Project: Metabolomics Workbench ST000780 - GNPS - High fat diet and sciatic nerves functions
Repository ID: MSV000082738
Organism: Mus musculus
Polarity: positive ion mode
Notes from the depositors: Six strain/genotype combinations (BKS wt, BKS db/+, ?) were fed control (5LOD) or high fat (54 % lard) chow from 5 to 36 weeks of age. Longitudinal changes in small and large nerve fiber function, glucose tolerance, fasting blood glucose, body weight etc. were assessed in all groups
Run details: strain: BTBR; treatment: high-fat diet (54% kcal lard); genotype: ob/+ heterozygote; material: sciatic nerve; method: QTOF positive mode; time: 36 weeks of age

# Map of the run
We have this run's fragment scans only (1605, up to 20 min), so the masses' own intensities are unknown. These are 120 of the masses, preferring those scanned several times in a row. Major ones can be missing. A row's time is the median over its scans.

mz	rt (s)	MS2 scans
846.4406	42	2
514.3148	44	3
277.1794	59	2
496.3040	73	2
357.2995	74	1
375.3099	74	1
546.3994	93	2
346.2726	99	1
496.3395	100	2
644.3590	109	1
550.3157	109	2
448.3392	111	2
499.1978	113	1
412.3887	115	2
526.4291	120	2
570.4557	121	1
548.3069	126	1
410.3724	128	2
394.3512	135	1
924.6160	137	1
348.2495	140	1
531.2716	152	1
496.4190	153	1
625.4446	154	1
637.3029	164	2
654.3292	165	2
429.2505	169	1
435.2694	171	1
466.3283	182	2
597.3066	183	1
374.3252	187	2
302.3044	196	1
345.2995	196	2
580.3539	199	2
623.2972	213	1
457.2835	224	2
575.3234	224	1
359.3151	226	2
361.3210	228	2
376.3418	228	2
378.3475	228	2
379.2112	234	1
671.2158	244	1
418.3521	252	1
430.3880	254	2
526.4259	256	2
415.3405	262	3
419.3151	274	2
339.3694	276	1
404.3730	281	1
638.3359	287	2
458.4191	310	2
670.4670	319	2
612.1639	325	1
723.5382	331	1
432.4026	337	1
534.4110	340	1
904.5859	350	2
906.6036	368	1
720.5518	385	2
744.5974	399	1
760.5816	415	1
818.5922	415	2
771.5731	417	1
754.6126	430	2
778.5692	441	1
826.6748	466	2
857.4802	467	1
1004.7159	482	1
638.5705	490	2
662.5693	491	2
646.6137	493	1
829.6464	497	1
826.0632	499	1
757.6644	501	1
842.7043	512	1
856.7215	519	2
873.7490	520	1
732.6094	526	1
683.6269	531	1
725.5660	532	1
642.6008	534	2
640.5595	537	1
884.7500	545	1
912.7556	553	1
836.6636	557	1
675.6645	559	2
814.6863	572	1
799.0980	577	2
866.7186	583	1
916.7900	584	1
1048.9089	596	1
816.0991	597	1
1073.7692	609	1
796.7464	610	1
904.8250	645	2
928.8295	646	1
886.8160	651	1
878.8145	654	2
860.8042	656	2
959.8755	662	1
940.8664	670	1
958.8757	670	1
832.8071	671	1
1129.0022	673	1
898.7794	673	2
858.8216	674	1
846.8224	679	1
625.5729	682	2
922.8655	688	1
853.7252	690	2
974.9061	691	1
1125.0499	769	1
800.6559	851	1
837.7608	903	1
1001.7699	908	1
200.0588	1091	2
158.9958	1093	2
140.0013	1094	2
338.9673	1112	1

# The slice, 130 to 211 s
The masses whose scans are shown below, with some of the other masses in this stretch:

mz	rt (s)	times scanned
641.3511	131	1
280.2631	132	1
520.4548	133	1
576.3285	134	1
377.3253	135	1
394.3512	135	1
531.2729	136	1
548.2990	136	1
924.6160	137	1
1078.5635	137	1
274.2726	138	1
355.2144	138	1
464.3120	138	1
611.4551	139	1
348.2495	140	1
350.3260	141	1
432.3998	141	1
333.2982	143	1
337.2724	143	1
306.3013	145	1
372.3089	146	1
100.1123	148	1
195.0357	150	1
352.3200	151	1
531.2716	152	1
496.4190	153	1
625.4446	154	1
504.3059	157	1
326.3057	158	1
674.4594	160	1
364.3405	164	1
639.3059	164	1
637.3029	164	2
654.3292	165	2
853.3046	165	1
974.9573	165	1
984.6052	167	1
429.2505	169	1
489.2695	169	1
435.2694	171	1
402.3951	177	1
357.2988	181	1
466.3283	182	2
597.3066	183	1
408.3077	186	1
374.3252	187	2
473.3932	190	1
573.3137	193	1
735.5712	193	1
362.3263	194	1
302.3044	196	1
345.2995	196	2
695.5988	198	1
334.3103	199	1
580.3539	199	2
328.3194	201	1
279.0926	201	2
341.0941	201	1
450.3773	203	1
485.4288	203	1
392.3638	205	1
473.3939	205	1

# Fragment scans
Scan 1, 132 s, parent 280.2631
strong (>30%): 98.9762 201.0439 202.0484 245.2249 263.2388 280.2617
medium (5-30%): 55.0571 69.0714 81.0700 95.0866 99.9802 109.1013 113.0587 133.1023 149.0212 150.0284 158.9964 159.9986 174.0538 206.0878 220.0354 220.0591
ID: Best ion formula, uncertain: C18H34NO+.

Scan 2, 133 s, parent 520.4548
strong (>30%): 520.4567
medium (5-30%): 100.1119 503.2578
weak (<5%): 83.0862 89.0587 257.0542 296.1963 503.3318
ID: By mass alone: 100.1119 C6H14N+, 89.0587 C4H9O2+, 83.0862 C6H11+.

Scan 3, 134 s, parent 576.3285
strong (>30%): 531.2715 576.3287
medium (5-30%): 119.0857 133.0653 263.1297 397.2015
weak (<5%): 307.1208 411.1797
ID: Candidate ion formulas, none certain: C28H51NO9P+ 0.28; C35H46NO6+ 0.15. Mass differences fit C2H7N to 531.2715. By mass alone: 119.0857 C9H11+.

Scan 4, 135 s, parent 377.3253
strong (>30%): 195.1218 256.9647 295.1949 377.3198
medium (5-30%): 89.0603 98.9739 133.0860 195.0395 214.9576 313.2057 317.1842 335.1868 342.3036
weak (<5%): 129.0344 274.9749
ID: Best ion formula, uncertain: C21H45O5+.

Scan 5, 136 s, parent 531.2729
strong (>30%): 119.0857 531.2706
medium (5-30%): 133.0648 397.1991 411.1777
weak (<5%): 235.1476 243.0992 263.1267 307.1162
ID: Best ion formula, uncertain: C33H39O6+. This ion alone may not settle the call. (p = 0.88).
Assigned peaks: 119.0857: C9H11+; 133.0648: C9H9O+; 235.1476: C18H19+; 263.1267: C15H19O4+; 307.1162: C16H19O6+; 397.1991: C24H29O5+; 411.1777: C24H27O6+; 531.2706: precursor

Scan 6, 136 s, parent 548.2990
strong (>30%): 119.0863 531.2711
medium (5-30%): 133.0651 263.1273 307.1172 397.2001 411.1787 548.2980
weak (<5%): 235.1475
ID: Likely formula C33H38O6 ([M+NH4]+, ion C33H42NO6+). (p = 0.90).
Assigned peaks: 119.0863: C9H11+; 133.0651: C9H9O+; 263.1273: C15H19O4+; 307.1172: C16H19O6+; 397.2001: C24H29O5+; 411.1787: C24H27O6+; 531.2711: C33H39O6+ (loss of NH3); 548.2980: precursor

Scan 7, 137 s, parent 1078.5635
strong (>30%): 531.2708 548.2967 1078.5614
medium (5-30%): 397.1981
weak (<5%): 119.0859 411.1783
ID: Elutes with scan 6, and together they fit one molecule, C33H38O6, as [M+NH4]+ there and [2M+NH4]+ here. The ion is then C66H80NO12+.

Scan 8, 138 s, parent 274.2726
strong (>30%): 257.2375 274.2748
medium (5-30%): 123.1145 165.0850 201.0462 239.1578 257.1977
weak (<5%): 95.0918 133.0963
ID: Best ion formula, uncertain: C16H36NO2+.

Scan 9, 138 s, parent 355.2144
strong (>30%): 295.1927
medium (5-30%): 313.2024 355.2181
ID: Candidate ion formulas, none certain: C22H28FN2O+ 0.09.

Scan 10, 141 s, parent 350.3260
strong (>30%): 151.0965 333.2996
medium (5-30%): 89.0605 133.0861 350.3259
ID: [M+NH4]+ of C19H40O4; a weak lead is 2-[2-(2-tridecoxyethoxy)ethoxy]ethanol, CCCCCCCCCCCCCOCCOCCOCCO or something close to it. (p = 0.51). Class: Organooxygen compounds.
Assigned peaks: 151.0965: C6H15O4+; 333.2996: C19H41O4+ (loss of NH3); 350.3259: precursor

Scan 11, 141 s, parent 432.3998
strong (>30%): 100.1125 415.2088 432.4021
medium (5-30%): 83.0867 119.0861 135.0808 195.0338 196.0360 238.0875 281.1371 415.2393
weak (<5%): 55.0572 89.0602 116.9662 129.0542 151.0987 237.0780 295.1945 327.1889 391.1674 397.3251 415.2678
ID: By mass alone: 119.0861 C9H11+, 100.1125 C6H14N+.

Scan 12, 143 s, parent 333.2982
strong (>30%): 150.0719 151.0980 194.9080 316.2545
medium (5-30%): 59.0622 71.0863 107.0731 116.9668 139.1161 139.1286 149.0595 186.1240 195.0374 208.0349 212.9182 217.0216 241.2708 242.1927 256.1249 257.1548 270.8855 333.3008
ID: Comes out with scan 10, and the two masses fit one molecule, C19H40O4, as [M+NH4]+ there and [M+H]+ here. So this ion is probably C19H41O4+.

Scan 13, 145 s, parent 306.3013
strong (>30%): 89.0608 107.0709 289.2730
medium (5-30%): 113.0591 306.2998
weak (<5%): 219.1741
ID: Likely formula C17H36O3 ([M+NH4]+, ion C17H40NO3+). (p = 0.95). Class: Organooxygen compounds.
Assigned peaks: 107.0709: C4H11O3+; 289.2730: C17H37O3+ (loss of NH3); 306.2998: precursor
Structure candidates for C17H36O3 [M+NH4]+, most likely first: 2-(2-tridecoxyethoxy)ethanol, CCCCCCCCCCCCCOCCOCCO (44%); 2-[2-(11-methyldodecoxy)ethoxy]ethanol, CC(C)CCCCCCCCCCOCCOCCO (3%); something else (53%)

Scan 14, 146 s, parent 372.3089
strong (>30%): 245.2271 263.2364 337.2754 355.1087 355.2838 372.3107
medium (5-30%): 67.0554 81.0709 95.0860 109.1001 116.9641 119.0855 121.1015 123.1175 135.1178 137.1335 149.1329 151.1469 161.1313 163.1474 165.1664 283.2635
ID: Composition C21H42NO4+; not identified further. (p = 1.00). Class: Fatty Acyls.
Assigned peaks: 81.0709: C6H9+; 95.0860: C7H11+; 119.0855: C9H11+; 121.1015: C9H13+; 123.1175: C9H15+; 135.1178: C10H15+; 137.1335: C10H17+; 149.1329: C11H17+; 163.1474: C12H19+; 245.2271: C18H29+; 263.2364: C18H31O+; 283.2635: C18H35O2+ (loss of C3H7NO2); 337.2754: C21H37O3+ (loss of H2O + NH3); 355.2838: C21H39O4+ (loss of NH3); 372.3107: precursor

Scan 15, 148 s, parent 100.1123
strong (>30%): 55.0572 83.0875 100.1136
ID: Composition C6H14N+; not identified further.

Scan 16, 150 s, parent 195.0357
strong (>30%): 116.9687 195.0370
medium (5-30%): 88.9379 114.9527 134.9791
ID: Likely inorganic or metal-containing ion. (p = 0.80)

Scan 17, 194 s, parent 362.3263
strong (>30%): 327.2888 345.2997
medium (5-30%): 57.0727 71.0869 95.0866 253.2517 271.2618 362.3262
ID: Likely the lipid MG 17:0 (C20H40O4, [M+NH4]+). (p = 0.83).
Assigned peaks: 95.0866: C7H11+; 253.2517: C17H33O+; 271.2618: C17H35O2+ (loss of C3H9NO2); 327.2888: C20H39O3+ (loss of H2O + NH3); 345.2997: C20H41O4+ (loss of NH3); 362.3262: precursor

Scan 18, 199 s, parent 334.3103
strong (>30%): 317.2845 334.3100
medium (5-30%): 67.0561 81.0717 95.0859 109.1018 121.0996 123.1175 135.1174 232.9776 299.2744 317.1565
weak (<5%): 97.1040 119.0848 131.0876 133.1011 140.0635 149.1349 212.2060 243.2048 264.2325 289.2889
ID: Composition C22H40NO+; not identified further. (p = 0.99).
Assigned peaks: 95.0859: C7H11+; 109.1018: C8H13+; 119.0848: C9H11+; 123.1175: C9H15+; 133.1011: C10H13+; 135.1174: C10H15+; 264.2325: C17H30NO+ (loss of C5H10); 289.2889: C21H37+ (loss of CH3NO); 299.2744: C22H35+ (loss of H2O + NH3); 317.2845: C22H37O+ (loss of NH3); 334.3100: precursor

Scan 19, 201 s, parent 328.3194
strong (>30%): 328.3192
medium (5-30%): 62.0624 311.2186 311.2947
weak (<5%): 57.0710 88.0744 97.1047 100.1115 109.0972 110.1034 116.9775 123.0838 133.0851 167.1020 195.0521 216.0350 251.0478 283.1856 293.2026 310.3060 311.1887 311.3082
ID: [M+H]+ of C20H41NO2; a weak lead is NAE 18:0, CCCCCCCCCCCCCCCCCC(=O)NCCO or something close to it.

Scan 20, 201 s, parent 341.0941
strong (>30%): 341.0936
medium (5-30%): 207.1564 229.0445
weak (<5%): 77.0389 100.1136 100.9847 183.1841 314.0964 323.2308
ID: Best ion formula, uncertain: C19H18O4P+. A better scan would help confirm this.

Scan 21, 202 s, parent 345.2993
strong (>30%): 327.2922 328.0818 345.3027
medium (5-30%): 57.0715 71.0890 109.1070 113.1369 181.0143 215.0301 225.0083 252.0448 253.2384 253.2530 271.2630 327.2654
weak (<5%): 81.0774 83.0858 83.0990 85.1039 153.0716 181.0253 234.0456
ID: Appears at about the same time as scan 17, and together they fit one molecule, C20H40O4, as [M+NH4]+ there and [M+H]+ here. That would make the ion C20H41O4+.

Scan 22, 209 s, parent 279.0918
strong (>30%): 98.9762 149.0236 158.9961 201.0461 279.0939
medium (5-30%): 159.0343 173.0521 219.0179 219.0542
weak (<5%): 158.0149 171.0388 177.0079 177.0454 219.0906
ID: Composition C18H16OP+; not identified further.

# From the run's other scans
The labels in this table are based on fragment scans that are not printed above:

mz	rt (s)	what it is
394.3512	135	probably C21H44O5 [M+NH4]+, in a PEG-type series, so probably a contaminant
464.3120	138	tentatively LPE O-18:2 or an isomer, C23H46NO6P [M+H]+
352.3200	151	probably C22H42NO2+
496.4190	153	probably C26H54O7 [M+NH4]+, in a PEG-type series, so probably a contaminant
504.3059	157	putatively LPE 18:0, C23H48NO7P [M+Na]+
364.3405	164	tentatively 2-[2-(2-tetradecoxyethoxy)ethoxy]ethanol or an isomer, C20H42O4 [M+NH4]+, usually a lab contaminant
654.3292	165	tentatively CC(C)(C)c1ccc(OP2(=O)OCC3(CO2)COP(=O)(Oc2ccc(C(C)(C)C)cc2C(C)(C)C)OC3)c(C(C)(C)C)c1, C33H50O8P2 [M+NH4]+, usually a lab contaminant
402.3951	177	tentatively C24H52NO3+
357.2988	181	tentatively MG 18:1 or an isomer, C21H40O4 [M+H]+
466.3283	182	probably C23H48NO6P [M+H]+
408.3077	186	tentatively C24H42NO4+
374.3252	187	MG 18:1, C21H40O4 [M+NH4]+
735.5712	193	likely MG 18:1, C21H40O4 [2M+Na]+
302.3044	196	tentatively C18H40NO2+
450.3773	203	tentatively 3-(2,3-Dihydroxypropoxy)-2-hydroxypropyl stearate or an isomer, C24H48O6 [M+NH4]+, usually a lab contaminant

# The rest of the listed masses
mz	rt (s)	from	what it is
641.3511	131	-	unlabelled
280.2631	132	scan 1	tentatively C18H34NO+
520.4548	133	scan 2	unlabelled
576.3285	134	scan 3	unlabelled
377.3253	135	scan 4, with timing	probably [M+H]+ of the molecule that gives 394.3512 (C21H44O5), in a PEG-type series, so probably a contaminant
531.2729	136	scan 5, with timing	probably [M+H]+ of the molecule that gives 548.2990 (C33H38O6)
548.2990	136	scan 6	probably C33H38O6 [M+NH4]+
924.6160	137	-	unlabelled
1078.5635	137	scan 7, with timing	probably [2M+NH4]+ of the molecule that gives 548.2990 (C33H38O6)
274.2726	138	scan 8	tentatively C16H36NO2+
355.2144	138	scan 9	unlabelled
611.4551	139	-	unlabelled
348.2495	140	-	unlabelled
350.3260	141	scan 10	tentatively 2-[2-(2-tridecoxyethoxy)ethoxy]ethanol or an isomer, C19H40O4 [M+NH4]+, usually a lab contaminant
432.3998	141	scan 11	unlabelled
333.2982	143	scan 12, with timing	probably [M+H]+ of the molecule that gives 350.3260 (tentatively 2-[2-(2-tridecoxyethoxy)ethoxy]ethanol or an isomer), usually a lab contaminant
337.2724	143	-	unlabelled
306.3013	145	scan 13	probably C17H36O3 [M+NH4]+, in a PEG-type series, so probably a contaminant
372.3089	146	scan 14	C21H42NO4+
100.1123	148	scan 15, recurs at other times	probably C6H14N+ (perhaps background, or a peak's tail)
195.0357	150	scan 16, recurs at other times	probably an inorganic or metal-containing ion (perhaps background, or a peak's tail)
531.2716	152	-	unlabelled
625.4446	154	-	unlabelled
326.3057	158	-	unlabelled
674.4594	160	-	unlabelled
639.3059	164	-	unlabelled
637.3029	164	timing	probably [M+H]+ of the molecule that gives 654.3292 (C33H50O8P2), usually a lab contaminant
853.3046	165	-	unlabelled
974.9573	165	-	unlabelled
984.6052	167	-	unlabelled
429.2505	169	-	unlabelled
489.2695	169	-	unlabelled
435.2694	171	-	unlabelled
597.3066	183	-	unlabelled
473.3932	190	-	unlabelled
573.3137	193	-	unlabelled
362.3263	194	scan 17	likely MG 17:0, C20H40O4 [M+NH4]+
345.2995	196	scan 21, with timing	probably [M+H]+ of the molecule that gives 362.3263 (likely MG 17:0)
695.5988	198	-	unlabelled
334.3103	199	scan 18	C22H40NO+
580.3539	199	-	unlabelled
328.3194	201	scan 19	tentatively NAE 18:0 or an isomer, C20H41NO2 [M+H]+
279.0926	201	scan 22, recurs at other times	probably C18H16OP+ (perhaps background, or a peak's tail)
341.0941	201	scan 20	tentatively C19H18O4P+
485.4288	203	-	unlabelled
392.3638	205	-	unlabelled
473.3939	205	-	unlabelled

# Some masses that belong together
- At 135 s, 2 masses probably come from one molecule, C21H44O5, in a PEG-type series, so probably a contaminant: 394.3512 [M+NH4]+ and 377.3253 [M+H]+.
- At 136 s, 3 masses probably come from one molecule, C33H38O6: 548.2990 [M+NH4]+, 531.2729 [M+H]+ and 1078.5635 [2M+NH4]+.
- At 141 s, 2 masses probably come from one molecule, tentatively 2-[2-(2-tridecoxyethoxy)ethoxy]ethanol or an isomer (C19H40O4), usually a lab contaminant: 350.3260 [M+NH4]+ and 333.2982 [M+H]+.
- At 165 s, 2 masses probably come from one molecule, tentatively CC(C)(C)c1ccc(OP2(=O)OCC3(CO2)COP(=O)(Oc2ccc(C(C)(C)C)cc2C(C)(C)C)OC3)c(C(C)(C)C)c1 (C33H50O8P2), usually a lab contaminant: 654.3292 [M+NH4]+ and 637.3029 [M+H]+.
- At 194 s, 2 masses probably come from one molecule, likely MG 17:0 (C20H40O4): 362.3263 [M+NH4]+ and 345.2995 [M+H]+.